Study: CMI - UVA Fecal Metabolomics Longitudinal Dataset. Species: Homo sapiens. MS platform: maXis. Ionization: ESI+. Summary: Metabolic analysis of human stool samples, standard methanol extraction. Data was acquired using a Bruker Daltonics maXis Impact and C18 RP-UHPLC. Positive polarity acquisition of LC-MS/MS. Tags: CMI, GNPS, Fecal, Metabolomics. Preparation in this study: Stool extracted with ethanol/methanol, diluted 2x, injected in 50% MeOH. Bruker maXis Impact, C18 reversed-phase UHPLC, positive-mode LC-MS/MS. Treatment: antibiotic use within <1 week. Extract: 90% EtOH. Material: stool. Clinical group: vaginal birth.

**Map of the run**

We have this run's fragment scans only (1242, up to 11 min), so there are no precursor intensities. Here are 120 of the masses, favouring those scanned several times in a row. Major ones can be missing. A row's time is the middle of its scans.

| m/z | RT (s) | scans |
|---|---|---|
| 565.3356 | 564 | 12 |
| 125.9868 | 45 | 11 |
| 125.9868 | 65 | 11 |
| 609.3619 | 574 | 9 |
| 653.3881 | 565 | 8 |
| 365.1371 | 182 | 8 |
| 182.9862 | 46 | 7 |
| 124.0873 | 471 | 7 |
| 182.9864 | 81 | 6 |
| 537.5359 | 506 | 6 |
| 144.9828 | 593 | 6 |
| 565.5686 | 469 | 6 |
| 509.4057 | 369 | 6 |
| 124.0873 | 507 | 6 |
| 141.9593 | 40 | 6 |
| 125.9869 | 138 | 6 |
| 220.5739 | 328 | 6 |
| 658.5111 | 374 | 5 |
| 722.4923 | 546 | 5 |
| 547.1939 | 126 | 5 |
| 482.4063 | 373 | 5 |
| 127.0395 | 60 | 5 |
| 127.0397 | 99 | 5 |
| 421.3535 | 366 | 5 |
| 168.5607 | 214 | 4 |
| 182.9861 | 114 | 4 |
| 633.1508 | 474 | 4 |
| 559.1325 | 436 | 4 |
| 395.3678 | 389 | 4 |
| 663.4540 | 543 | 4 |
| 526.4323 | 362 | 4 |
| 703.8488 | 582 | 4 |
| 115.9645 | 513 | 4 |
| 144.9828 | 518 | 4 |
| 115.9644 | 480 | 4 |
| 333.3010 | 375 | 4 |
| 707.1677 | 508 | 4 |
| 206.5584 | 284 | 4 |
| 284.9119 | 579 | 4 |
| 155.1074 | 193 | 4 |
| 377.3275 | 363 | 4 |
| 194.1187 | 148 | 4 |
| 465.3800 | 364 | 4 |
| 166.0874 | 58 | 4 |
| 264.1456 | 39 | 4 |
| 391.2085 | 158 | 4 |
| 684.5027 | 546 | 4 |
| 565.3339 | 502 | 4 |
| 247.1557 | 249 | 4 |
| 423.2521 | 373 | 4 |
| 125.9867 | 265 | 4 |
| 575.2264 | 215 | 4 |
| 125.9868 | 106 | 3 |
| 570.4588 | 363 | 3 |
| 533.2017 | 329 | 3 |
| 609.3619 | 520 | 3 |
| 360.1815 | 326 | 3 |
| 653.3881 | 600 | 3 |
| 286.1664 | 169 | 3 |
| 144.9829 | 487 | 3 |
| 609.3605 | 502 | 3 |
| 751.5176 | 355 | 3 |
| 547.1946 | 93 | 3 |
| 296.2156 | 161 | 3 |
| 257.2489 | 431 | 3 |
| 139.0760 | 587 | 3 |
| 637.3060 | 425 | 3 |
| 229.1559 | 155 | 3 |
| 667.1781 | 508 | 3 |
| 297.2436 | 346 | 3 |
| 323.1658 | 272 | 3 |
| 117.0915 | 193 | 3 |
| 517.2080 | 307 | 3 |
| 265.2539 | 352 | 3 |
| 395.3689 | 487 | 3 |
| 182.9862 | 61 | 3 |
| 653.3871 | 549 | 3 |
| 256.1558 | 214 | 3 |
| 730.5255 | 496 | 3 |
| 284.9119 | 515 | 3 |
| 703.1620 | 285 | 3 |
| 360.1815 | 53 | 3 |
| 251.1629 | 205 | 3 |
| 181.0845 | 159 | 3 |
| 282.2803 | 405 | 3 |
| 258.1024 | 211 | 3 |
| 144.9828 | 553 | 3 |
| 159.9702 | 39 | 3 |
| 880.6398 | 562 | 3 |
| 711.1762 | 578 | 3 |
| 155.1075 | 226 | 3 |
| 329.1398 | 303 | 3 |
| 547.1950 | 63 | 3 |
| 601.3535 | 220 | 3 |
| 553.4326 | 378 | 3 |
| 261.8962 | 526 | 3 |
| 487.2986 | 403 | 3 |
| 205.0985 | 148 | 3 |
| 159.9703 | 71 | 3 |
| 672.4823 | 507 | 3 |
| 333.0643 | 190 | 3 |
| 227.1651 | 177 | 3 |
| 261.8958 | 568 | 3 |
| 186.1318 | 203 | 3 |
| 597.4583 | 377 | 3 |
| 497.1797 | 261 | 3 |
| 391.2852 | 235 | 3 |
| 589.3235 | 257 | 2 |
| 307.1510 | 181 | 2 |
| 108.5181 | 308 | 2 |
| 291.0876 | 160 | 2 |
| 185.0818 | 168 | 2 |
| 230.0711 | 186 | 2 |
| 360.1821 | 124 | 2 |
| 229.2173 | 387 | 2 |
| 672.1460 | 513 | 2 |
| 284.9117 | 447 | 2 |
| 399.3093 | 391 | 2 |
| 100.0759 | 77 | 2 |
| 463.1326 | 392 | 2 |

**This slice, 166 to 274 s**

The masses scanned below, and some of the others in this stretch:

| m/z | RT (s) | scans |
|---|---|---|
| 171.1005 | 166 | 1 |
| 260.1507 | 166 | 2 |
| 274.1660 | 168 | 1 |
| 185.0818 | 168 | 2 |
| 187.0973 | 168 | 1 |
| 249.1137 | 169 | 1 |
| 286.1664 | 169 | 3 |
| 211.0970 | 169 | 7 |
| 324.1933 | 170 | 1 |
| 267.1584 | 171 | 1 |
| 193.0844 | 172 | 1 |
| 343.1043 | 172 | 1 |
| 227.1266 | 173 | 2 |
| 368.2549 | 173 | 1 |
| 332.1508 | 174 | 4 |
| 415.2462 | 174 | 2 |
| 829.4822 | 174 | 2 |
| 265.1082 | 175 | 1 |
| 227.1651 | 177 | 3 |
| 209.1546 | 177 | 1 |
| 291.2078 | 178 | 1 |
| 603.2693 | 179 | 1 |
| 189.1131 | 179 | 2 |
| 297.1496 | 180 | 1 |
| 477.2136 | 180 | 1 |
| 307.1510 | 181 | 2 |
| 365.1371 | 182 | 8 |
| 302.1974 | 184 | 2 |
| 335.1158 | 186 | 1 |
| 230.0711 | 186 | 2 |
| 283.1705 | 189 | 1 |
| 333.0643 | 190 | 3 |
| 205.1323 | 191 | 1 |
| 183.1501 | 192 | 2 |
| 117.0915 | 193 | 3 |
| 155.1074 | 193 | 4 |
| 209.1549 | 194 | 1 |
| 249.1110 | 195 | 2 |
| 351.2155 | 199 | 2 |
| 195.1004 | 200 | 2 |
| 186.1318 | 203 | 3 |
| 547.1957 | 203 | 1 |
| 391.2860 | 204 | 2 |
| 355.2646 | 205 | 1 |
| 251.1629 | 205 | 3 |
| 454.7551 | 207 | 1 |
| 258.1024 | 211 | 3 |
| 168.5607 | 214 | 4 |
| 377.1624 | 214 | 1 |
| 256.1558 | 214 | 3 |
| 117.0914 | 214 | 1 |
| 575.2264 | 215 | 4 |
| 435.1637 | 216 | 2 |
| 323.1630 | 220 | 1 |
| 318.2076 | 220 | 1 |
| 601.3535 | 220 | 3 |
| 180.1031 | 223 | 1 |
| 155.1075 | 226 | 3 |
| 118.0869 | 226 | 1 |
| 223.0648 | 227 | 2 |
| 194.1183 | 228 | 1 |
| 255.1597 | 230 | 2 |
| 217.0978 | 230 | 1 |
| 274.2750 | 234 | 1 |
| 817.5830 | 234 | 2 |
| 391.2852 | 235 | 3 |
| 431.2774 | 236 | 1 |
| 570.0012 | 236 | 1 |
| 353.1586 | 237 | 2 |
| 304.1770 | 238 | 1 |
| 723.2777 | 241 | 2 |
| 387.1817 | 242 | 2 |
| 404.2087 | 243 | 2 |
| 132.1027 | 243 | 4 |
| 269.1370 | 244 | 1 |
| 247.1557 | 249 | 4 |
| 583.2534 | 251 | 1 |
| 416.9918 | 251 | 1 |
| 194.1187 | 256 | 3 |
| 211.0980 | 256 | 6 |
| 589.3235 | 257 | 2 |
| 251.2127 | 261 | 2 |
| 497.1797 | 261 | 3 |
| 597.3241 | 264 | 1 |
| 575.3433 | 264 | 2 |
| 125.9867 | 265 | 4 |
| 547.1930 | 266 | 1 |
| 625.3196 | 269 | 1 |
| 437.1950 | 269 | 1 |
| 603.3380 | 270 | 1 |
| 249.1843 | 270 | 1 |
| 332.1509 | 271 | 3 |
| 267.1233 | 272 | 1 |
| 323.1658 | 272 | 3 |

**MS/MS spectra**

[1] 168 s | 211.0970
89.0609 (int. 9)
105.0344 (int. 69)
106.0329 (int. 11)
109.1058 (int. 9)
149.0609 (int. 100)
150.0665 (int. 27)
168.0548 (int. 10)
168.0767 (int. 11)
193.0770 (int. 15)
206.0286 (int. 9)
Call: Likely formula C11H14O4 ([M+H]+, ion C11H15O4+). (p = 0.81).
Structure candidates for C11H14O4 [M+H]+, most likely first:
14% 2-(2-Hydroxyethoxy)ethyl benzoate, O=C(OCCOCCO)c1ccccc1
4% 3-(2,3-dihydro-1,4-benzodioxin-6-yl)propane-1,1-diol, OC(O)CCc1ccc2c(c1)OCCO2
82% none of these
Peak formulas, by exact mass:
89.0609 C4H9O2+
105.0344 C7H5O+
149.0609 C9H9O2+

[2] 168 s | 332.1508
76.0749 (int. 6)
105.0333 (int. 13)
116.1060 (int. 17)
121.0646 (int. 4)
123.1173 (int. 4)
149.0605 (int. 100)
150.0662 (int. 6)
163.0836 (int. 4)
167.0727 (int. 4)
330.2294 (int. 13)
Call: Tentative composition C18H22NO5+. (p = 0.57).
Peak formulas, by exact mass:
105.0333 C7H5O+
121.0646 C8H9O+
123.1173 C9H15+
149.0605 C9H9O2+

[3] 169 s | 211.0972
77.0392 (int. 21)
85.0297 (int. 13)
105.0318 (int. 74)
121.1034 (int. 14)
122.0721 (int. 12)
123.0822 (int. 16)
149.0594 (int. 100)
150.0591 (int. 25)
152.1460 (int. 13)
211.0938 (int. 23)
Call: Likely formula C11H14O4 ([M+H]+, ion C11H15O4+).

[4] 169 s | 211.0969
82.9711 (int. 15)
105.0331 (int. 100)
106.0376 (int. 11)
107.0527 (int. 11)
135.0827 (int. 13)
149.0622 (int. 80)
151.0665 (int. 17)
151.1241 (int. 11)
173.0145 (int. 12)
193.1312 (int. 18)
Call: Likely formula C11H14O4 ([M+H]+, ion C11H15O4+). Much of the strong signal is not assigned to this ion.

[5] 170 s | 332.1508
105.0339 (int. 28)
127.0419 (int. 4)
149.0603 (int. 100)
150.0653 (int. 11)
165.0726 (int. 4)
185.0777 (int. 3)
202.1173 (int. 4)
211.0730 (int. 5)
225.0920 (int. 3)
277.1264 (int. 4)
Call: Likely Diethylene glycol dibenzoate, O=C(OCCOCCOC(=O)c1ccccc1)c1ccccc1 (C18H18O5, [M+NH4]+). (p = 0.90). Class: Benzene and substituted derivatives. This scan alone may not settle the call.
Structure candidates for C18H18O5 [M+NH4]+, most likely first:
90% Diethylene glycol dibenzoate, O=C(OCCOCCOC(=O)c1ccccc1)c1ccccc1
10% none of these
Peak formulas, by exact mass:
105.0339 C7H5O+ benzoyl
149.0603 C9H9O2+ (*CCOC(=O)c1ccccc1)

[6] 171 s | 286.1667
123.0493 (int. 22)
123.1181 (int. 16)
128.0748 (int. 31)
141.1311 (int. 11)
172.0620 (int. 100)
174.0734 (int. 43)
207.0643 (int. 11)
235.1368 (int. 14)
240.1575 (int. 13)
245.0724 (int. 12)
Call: Tentative composition C14H24NO5+. This scan alone may not settle the call. Much of the strong signal is not assigned to this ion.

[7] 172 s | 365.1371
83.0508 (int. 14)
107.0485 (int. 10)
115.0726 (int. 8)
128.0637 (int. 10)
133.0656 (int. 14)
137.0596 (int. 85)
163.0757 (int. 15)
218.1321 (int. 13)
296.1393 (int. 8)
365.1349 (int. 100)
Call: [M+Na]+ of C20H22O5; a weak lead is Di(propylene glycol) dibenzoate, CC(COCC(C)OC(=O)c1ccccc1)OC(=O)c1ccccc1 or something close to it. This ion alone may not settle the call. (p = 0.61).
Peak formulas, by exact mass:
133.0656 C9H9O+
137.0596 C8H9O2+
163.0757 C10H11O2+
218.1321 C14H18O2+•
365.1349 C20H22NaO5+ precursor

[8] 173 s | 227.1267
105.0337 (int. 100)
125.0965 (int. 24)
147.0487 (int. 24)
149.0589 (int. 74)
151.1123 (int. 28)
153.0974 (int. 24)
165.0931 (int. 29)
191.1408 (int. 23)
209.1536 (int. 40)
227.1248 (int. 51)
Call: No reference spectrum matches. Formula: undetermined.

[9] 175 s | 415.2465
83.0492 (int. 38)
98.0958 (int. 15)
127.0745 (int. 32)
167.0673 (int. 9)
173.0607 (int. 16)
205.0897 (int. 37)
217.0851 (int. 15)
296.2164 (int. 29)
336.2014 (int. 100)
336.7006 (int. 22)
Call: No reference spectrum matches. Formula: undetermined. Fragments with one fitting formula: 98.0958 C6H12N+.

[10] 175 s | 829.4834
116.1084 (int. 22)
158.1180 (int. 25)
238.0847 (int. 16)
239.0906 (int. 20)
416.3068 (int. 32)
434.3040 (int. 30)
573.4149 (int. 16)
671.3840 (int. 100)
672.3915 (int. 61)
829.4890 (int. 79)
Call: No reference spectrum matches. Formula: undetermined. Fragments with one fitting formula: 116.1084 C6H14NO+.

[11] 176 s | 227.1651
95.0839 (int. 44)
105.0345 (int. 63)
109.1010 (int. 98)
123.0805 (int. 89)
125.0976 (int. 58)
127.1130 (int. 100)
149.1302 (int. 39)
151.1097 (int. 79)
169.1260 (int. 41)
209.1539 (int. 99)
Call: Ion formula C13H23O3+; adduct and structure open.

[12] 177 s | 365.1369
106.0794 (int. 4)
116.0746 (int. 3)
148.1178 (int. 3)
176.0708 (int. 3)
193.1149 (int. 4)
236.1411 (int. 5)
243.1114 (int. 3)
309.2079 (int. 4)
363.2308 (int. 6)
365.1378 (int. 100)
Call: Tentative composition C20H22NaO5+. This ion alone may not settle the call.

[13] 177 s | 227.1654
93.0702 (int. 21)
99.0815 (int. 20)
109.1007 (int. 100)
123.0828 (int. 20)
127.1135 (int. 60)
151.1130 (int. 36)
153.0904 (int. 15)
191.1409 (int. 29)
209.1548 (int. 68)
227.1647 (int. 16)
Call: Likely formula C13H22O3 ([M+H]+, ion C13H23O3+). (p = 0.87).
Structure candidates for C13H22O3 [M+H]+, most likely first:
19% 6,6-dimethyl-2,5,10-undecanetrione, CC(=O)CCCC(C)(C)C(=O)CCC(C)=O
81% none of these
Peak formulas, by exact mass:
93.0702 C7H9+
99.0815 C6H11O+
109.1007 C8H13+
151.1130 C10H15O+
209.1548 C13H21O2+
227.1647 C13H23O3+ precursor

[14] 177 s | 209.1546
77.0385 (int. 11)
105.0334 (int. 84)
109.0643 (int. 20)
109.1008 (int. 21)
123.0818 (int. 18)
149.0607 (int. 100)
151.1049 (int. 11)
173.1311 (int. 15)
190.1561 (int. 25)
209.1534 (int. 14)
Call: Comes out with scan 13, and the two masses fit one molecule, C13H22O3, as [M+H]+ there and [M+H-H2O]+ here. So this ion is probably C13H21O2+.
Peak formulas, by exact mass:
77.0385 C6H5+
105.0334 C7H5O+
109.0643 C7H9O+
109.1008 C8H13+
123.0818 C8H11O+
209.1534 C13H21O2+ precursor

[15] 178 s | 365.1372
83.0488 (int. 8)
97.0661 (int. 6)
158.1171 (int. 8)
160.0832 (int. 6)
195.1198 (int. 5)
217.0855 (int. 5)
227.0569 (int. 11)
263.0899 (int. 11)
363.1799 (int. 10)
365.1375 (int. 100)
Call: Tentative composition C20H22NaO5+. This ion alone may not settle the call.

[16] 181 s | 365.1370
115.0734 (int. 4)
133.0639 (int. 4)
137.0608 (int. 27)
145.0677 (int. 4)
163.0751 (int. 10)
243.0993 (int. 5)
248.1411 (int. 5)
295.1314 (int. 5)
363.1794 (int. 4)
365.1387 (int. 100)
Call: [M+Na]+ of C20H22O5; a weak lead is Di(propylene glycol) dibenzoate, CC(COCC(C)OC(=O)c1ccccc1)OC(=O)c1ccccc1 or something close to it. This ion alone may not settle the call. (p = 0.56).
Peak formulas, by exact mass:
133.0639 C7H10NaO+
137.0608 C8H9O2+
163.0751 C10H11O2+
243.0993 C13H16NaO3+
248.1411 C15H20O3+•
295.1314 C17H20NaO3+
365.1387 C20H22NaO5+ precursor

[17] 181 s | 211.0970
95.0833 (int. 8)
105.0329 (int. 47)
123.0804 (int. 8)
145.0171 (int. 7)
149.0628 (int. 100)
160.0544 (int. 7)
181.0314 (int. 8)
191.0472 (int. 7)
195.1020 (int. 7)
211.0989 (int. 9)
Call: Tentative composition C11H15O4+. Much of the strong signal is not assigned to this ion.

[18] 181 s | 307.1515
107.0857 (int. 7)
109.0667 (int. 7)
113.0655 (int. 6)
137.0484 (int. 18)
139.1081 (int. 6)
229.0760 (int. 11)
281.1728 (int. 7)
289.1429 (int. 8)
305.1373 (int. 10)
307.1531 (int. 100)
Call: Tentative composition C15H24NaO5+. This scan alone may not settle the call.

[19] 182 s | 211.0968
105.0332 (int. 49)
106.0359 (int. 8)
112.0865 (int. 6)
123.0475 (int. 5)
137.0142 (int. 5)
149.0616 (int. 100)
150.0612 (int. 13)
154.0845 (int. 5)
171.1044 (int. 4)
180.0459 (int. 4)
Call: Ion formula C11H15O4+; adduct and structure open. This scan alone may not settle the call. Much of the strong signal is not assigned to this ion.

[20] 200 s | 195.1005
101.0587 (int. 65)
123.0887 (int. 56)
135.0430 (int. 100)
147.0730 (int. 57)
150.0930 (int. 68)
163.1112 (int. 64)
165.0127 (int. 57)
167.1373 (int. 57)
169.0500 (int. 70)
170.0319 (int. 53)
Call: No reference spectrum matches. Formula: undetermined. Fragments with one fitting formula: 150.0930 C9H12NO+.

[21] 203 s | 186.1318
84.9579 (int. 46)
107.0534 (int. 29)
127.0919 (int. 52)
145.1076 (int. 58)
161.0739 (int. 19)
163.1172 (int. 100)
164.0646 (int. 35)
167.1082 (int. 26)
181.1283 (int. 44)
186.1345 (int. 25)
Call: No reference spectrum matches. Formula: undetermined.

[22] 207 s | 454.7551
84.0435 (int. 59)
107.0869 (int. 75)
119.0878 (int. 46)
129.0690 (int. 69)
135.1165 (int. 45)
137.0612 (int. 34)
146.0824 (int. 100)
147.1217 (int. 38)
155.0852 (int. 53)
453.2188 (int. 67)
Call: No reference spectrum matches. Formula: undetermined. Fragments with one fitting formula: 146.0824 C6H12NO3+, 137.0612 C8H9O2+, 107.0869 C8H11+.

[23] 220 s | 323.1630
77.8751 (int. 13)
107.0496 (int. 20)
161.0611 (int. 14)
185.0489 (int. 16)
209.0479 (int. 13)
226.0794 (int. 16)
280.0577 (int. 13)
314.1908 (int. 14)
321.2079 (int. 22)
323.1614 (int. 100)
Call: Ion formula C19H24NaO3+; adduct and structure open. This ion alone may not settle the call.

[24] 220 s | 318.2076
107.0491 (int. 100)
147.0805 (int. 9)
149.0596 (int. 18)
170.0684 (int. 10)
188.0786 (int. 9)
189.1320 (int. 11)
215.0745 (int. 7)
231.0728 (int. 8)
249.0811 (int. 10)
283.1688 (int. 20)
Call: [M+NH4]+ of C19H24O3; best candidate, uncertain: Centrolobol, Oc1ccc(CCCCC(O)CCc2ccc(O)cc2)cc1. (p = 0.59).
Structure candidates for C19H24O3 [M+NH4]+, most likely first:
59% Centrolobol, Oc1ccc(CCCCC(O)CCc2ccc(O)cc2)cc1
3% 4-[6-hydroxy-6-(4-hydroxyphenyl)-3-methylhexyl]phenol, CC(CCc1ccc(O)cc1)CCC(O)c1ccc(O)cc1
38% none of these
Peak formulas, by exact mass:
107.0491 C7H7O+
147.0805 C10H11O+
149.0596 C9H9O2+
283.1688 C19H23O2+

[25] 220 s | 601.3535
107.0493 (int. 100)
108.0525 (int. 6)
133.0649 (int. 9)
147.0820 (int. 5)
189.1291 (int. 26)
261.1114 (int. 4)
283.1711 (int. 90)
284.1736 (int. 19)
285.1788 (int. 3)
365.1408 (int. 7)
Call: Elutes with scan 24, and the two masses fit one molecule, C19H24O3, as [M+NH4]+ there and [2M+H]+ here. So this ion is probably C38H49O6+.
Peak formulas, by exact mass:
107.0493 C7H7O+
133.0649 C9H9O+
147.0820 C10H11O+
189.1291 C13H17O+
283.1711 C19H23O2+
365.1408 C22H21O5+

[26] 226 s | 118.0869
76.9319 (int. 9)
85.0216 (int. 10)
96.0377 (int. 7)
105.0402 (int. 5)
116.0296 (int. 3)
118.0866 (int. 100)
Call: Tentative composition C5H12NO2+.

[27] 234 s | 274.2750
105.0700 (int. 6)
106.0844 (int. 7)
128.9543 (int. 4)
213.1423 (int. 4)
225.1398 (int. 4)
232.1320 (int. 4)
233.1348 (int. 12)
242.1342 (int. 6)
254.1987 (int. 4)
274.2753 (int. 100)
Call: Tentative composition C16H36NO2+.

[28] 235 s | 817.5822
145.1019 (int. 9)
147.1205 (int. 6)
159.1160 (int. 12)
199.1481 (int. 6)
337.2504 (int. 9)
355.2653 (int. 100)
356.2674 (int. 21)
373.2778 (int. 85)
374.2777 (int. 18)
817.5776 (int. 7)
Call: Ion formula C48H81O10+; adduct and structure open. This scan alone may not settle the call. Much of the strong signal is not assigned to this ion.

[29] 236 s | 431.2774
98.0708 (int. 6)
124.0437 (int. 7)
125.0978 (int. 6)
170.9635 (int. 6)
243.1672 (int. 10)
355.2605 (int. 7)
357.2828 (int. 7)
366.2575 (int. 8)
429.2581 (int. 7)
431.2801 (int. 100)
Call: Tentative composition C24H40NaO5+. This scan alone may not settle the call.

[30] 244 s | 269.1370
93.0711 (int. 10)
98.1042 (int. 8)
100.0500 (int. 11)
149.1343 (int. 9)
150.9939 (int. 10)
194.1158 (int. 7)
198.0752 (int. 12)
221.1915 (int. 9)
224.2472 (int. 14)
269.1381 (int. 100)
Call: Tentative composition C12H22NaO5+. This ion alone may not settle the call.

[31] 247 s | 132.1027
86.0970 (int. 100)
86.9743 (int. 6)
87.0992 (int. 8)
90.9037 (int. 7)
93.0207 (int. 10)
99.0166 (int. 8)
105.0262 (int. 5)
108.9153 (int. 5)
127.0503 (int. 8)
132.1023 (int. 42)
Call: Likely formula C6H13NO2 ([M+H]+, ion C6H14NO2+). This scan alone may not settle the call. (p = 0.92).
Structure candidates for C6H13NO2 [M+H]+, most likely first:
41% Leucine, CC(C)CC(N)C(=O)O
8% Isoleucine, CCC(C)C(N)C(=O)O
51% none of these
Peak formulas, by exact mass:
86.0970 C5H12N+
132.1023 C6H14NO2+ precursor

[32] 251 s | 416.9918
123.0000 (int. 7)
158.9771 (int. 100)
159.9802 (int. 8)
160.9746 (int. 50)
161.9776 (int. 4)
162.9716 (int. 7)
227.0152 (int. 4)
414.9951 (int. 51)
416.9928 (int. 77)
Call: Reads as inorganic or metal-containing ion. (p = 0.80)

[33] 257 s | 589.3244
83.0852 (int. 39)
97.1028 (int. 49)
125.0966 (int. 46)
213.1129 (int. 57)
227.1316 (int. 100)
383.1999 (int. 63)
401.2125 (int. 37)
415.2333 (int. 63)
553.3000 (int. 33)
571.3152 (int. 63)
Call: Ion formula C29H49O12+; adduct and structure open. This scan alone may not settle the call. Much of the strong signal is not assigned to this ion.

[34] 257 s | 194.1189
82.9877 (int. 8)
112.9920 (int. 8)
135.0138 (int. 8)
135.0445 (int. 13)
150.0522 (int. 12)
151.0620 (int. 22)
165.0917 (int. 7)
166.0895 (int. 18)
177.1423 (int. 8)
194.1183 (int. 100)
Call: Tentative composition C11H16NO2+.

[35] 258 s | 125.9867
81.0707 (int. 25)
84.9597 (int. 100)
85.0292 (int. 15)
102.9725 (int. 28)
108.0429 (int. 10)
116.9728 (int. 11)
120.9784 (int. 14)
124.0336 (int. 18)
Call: Reads as calcium adduct ion (CaC3H4NO2+). (p = 0.65)

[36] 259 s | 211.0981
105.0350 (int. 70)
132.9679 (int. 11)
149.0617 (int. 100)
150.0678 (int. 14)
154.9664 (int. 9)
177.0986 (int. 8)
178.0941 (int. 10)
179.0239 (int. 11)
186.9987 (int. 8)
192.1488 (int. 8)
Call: Ion formula C11H15O4+; adduct and structure open. This scan alone may not settle the call. Much of the strong signal is not assigned to this ion.

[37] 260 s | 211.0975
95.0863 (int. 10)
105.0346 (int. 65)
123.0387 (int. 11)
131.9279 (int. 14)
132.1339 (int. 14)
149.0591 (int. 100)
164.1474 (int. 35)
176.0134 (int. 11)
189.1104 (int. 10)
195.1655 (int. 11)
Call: Tentative composition C11H15O4+.

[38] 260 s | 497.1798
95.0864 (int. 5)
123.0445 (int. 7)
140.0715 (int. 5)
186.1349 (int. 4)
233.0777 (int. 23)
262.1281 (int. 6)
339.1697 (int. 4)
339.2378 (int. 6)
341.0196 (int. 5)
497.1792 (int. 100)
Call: Tentative composition C25H30NaO9+. This scan alone may not settle the call.

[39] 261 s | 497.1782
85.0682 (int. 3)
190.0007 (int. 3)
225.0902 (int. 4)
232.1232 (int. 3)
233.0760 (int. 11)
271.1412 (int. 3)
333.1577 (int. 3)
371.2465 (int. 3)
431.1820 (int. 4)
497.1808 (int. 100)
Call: Tentative composition C25H30NaO9+.

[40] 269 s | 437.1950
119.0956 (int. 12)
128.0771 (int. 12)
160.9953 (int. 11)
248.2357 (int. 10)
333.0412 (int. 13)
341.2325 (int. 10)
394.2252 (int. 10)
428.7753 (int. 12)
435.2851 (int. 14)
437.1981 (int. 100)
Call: Tentative composition C24H30NaO6+. This scan alone may not settle the call.

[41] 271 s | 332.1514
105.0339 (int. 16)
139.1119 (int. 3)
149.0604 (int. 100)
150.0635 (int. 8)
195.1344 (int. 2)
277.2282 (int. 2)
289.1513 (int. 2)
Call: Ion formula C18H22NO5+; adduct and structure open. This scan alone may not settle the call. (p = 0.93).
Peak formulas, by exact mass:
105.0339 C7H5O+
149.0604 C9H9O2+

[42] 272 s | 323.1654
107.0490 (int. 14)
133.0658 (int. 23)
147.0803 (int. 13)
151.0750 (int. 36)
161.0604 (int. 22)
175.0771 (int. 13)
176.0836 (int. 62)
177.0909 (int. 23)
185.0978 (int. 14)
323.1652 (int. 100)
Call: Tentative composition C21H23O3+. This scan alone may not settle the call. (p = 0.73).
Peak formulas, by exact mass:
107.0490 C7H7O+
133.0658 C9H9O+
147.0803 C10H11O+
151.0750 C9H11O2+
161.0604 C10H9O2+
175.0771 C11H11O2+
176.0836 C11H12O2+•
177.0909 C11H13O2+
185.0978 C13H13O+
323.1652 C21H23O3+ precursor

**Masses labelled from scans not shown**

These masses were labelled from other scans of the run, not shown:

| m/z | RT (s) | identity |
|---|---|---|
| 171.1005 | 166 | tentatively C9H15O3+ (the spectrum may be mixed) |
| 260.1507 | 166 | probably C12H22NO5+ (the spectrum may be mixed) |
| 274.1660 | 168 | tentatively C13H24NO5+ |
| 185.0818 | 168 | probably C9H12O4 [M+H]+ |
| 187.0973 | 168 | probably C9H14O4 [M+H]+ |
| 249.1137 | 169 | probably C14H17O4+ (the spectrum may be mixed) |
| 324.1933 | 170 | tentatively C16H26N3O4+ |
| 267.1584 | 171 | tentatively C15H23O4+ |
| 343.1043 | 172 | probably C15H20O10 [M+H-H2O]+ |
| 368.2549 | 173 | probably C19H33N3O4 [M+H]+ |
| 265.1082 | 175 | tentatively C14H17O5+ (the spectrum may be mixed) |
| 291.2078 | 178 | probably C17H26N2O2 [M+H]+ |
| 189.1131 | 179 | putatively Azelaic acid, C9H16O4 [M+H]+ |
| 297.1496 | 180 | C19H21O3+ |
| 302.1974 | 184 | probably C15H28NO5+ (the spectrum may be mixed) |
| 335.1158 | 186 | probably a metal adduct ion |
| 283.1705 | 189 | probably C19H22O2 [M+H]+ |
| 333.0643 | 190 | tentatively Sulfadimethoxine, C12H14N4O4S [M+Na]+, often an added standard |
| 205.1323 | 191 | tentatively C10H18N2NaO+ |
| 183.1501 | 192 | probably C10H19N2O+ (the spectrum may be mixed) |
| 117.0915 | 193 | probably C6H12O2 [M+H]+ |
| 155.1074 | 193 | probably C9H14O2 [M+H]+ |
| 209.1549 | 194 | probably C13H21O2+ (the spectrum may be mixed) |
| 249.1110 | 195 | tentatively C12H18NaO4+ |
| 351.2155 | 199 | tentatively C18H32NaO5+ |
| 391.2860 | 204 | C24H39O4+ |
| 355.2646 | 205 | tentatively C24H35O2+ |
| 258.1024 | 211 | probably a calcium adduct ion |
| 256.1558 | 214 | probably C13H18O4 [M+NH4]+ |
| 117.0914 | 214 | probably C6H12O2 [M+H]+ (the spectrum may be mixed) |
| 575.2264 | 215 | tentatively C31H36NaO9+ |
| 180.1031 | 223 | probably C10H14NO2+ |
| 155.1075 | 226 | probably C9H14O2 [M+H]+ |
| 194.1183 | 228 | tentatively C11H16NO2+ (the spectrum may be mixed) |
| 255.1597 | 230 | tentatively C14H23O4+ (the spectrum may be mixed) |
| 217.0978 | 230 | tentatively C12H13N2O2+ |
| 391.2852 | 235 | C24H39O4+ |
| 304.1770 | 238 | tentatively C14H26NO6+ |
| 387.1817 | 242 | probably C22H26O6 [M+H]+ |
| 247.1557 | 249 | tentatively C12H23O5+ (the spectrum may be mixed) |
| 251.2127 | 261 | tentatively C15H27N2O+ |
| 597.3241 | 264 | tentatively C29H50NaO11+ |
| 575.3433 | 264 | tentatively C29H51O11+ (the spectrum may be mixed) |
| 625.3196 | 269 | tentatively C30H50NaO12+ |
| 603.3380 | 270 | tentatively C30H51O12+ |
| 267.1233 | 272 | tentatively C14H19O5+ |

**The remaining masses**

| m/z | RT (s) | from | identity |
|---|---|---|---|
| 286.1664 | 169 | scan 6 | tentatively C14H24NO5+ (the spectrum may be mixed) |
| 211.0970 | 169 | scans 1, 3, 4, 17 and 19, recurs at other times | probably C11H14O4 [M+H]+ (perhaps background, or a peak's tail) |
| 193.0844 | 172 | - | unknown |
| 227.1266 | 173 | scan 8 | unknown |
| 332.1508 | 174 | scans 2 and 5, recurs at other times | likely Diethylene glycol dibenzoate, C18H18O5 [M+NH4]+, usually a lab contaminant (perhaps background, or a peak's tail) |
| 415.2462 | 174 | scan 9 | unknown |
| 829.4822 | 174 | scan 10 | unknown |
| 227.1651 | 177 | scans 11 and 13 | probably C13H22O3 [M+H]+ |
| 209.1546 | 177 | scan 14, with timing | probably [M+H-H2O]+ of the molecule that gives 227.1651 (C13H22O3) |
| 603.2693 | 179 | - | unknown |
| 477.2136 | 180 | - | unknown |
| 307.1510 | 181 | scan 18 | tentatively C15H24NaO5+ |
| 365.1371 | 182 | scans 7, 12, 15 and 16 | tentatively Di(propylene glycol) dibenzoate or an isomer, C20H22O5 [M+Na]+, usually a lab contaminant |
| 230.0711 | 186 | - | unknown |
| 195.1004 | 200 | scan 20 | unknown |
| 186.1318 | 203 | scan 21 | unknown |
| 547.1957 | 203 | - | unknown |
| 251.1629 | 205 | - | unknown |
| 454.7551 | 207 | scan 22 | unknown |
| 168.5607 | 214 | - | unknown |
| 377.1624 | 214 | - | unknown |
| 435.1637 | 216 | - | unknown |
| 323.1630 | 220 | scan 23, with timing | probably [M+Na]+ of the molecule that gives 318.2076 (tentatively Centrolobol) |
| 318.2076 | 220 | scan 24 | tentatively Centrolobol, C19H24O3 [M+NH4]+ |
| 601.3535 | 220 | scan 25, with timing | probably [2M+H]+ of the molecule that gives 318.2076 (tentatively Centrolobol) |
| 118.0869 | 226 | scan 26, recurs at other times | tentatively C5H12NO2+ (perhaps background, or a peak's tail) |
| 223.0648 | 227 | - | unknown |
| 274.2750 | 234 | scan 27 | tentatively C16H36NO2+ |
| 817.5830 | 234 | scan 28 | probably C48H81O10+ (the spectrum may be mixed) |
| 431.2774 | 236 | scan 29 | tentatively C24H40NaO5+ |
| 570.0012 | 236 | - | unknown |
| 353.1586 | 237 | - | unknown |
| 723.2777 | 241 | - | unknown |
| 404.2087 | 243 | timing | probably [M+NH4]+ of the molecule that gives 387.1817 (C22H26O6) |
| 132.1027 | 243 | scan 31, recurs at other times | probably C6H13NO2 [M+H]+ (perhaps background, or a peak's tail) |
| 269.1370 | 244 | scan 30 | tentatively C12H22NaO5+ |
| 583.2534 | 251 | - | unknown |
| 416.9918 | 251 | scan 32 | probably an inorganic or metal-containing ion |
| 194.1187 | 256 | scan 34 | tentatively C11H16NO2+ |
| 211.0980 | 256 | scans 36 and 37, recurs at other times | probably C11H15O4+ (the spectrum may be mixed) (perhaps background, or a peak's tail) |
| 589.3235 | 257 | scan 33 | probably C29H49O12+ (the spectrum may be mixed) |
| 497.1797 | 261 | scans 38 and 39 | tentatively C25H30NaO9+ |
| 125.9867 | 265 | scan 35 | probably a calcium adduct ion |
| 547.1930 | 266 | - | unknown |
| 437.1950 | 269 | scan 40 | tentatively C24H30NaO6+ |
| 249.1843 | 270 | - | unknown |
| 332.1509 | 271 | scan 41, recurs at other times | probably C18H22NO5+ (perhaps background, or a peak's tail) |
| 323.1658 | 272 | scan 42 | tentatively C21H23O3+ |

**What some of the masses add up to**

- At 177 s, 2 masses probably come from one molecule, C13H22O3: 227.1651 [M+H]+ and 209.1546 [M+H-H2O]+.
- At 220 s, 3 masses probably come from one molecule, tentatively Centrolobol (C19H24O3): 318.2076 [M+NH4]+, 323.1630 [M+Na]+ and 601.3535 [2M+H]+.
- At 242 s, 2 masses probably come from one molecule, C22H26O6: 387.1817 [M+H]+ and 404.2087 [M+NH4]+.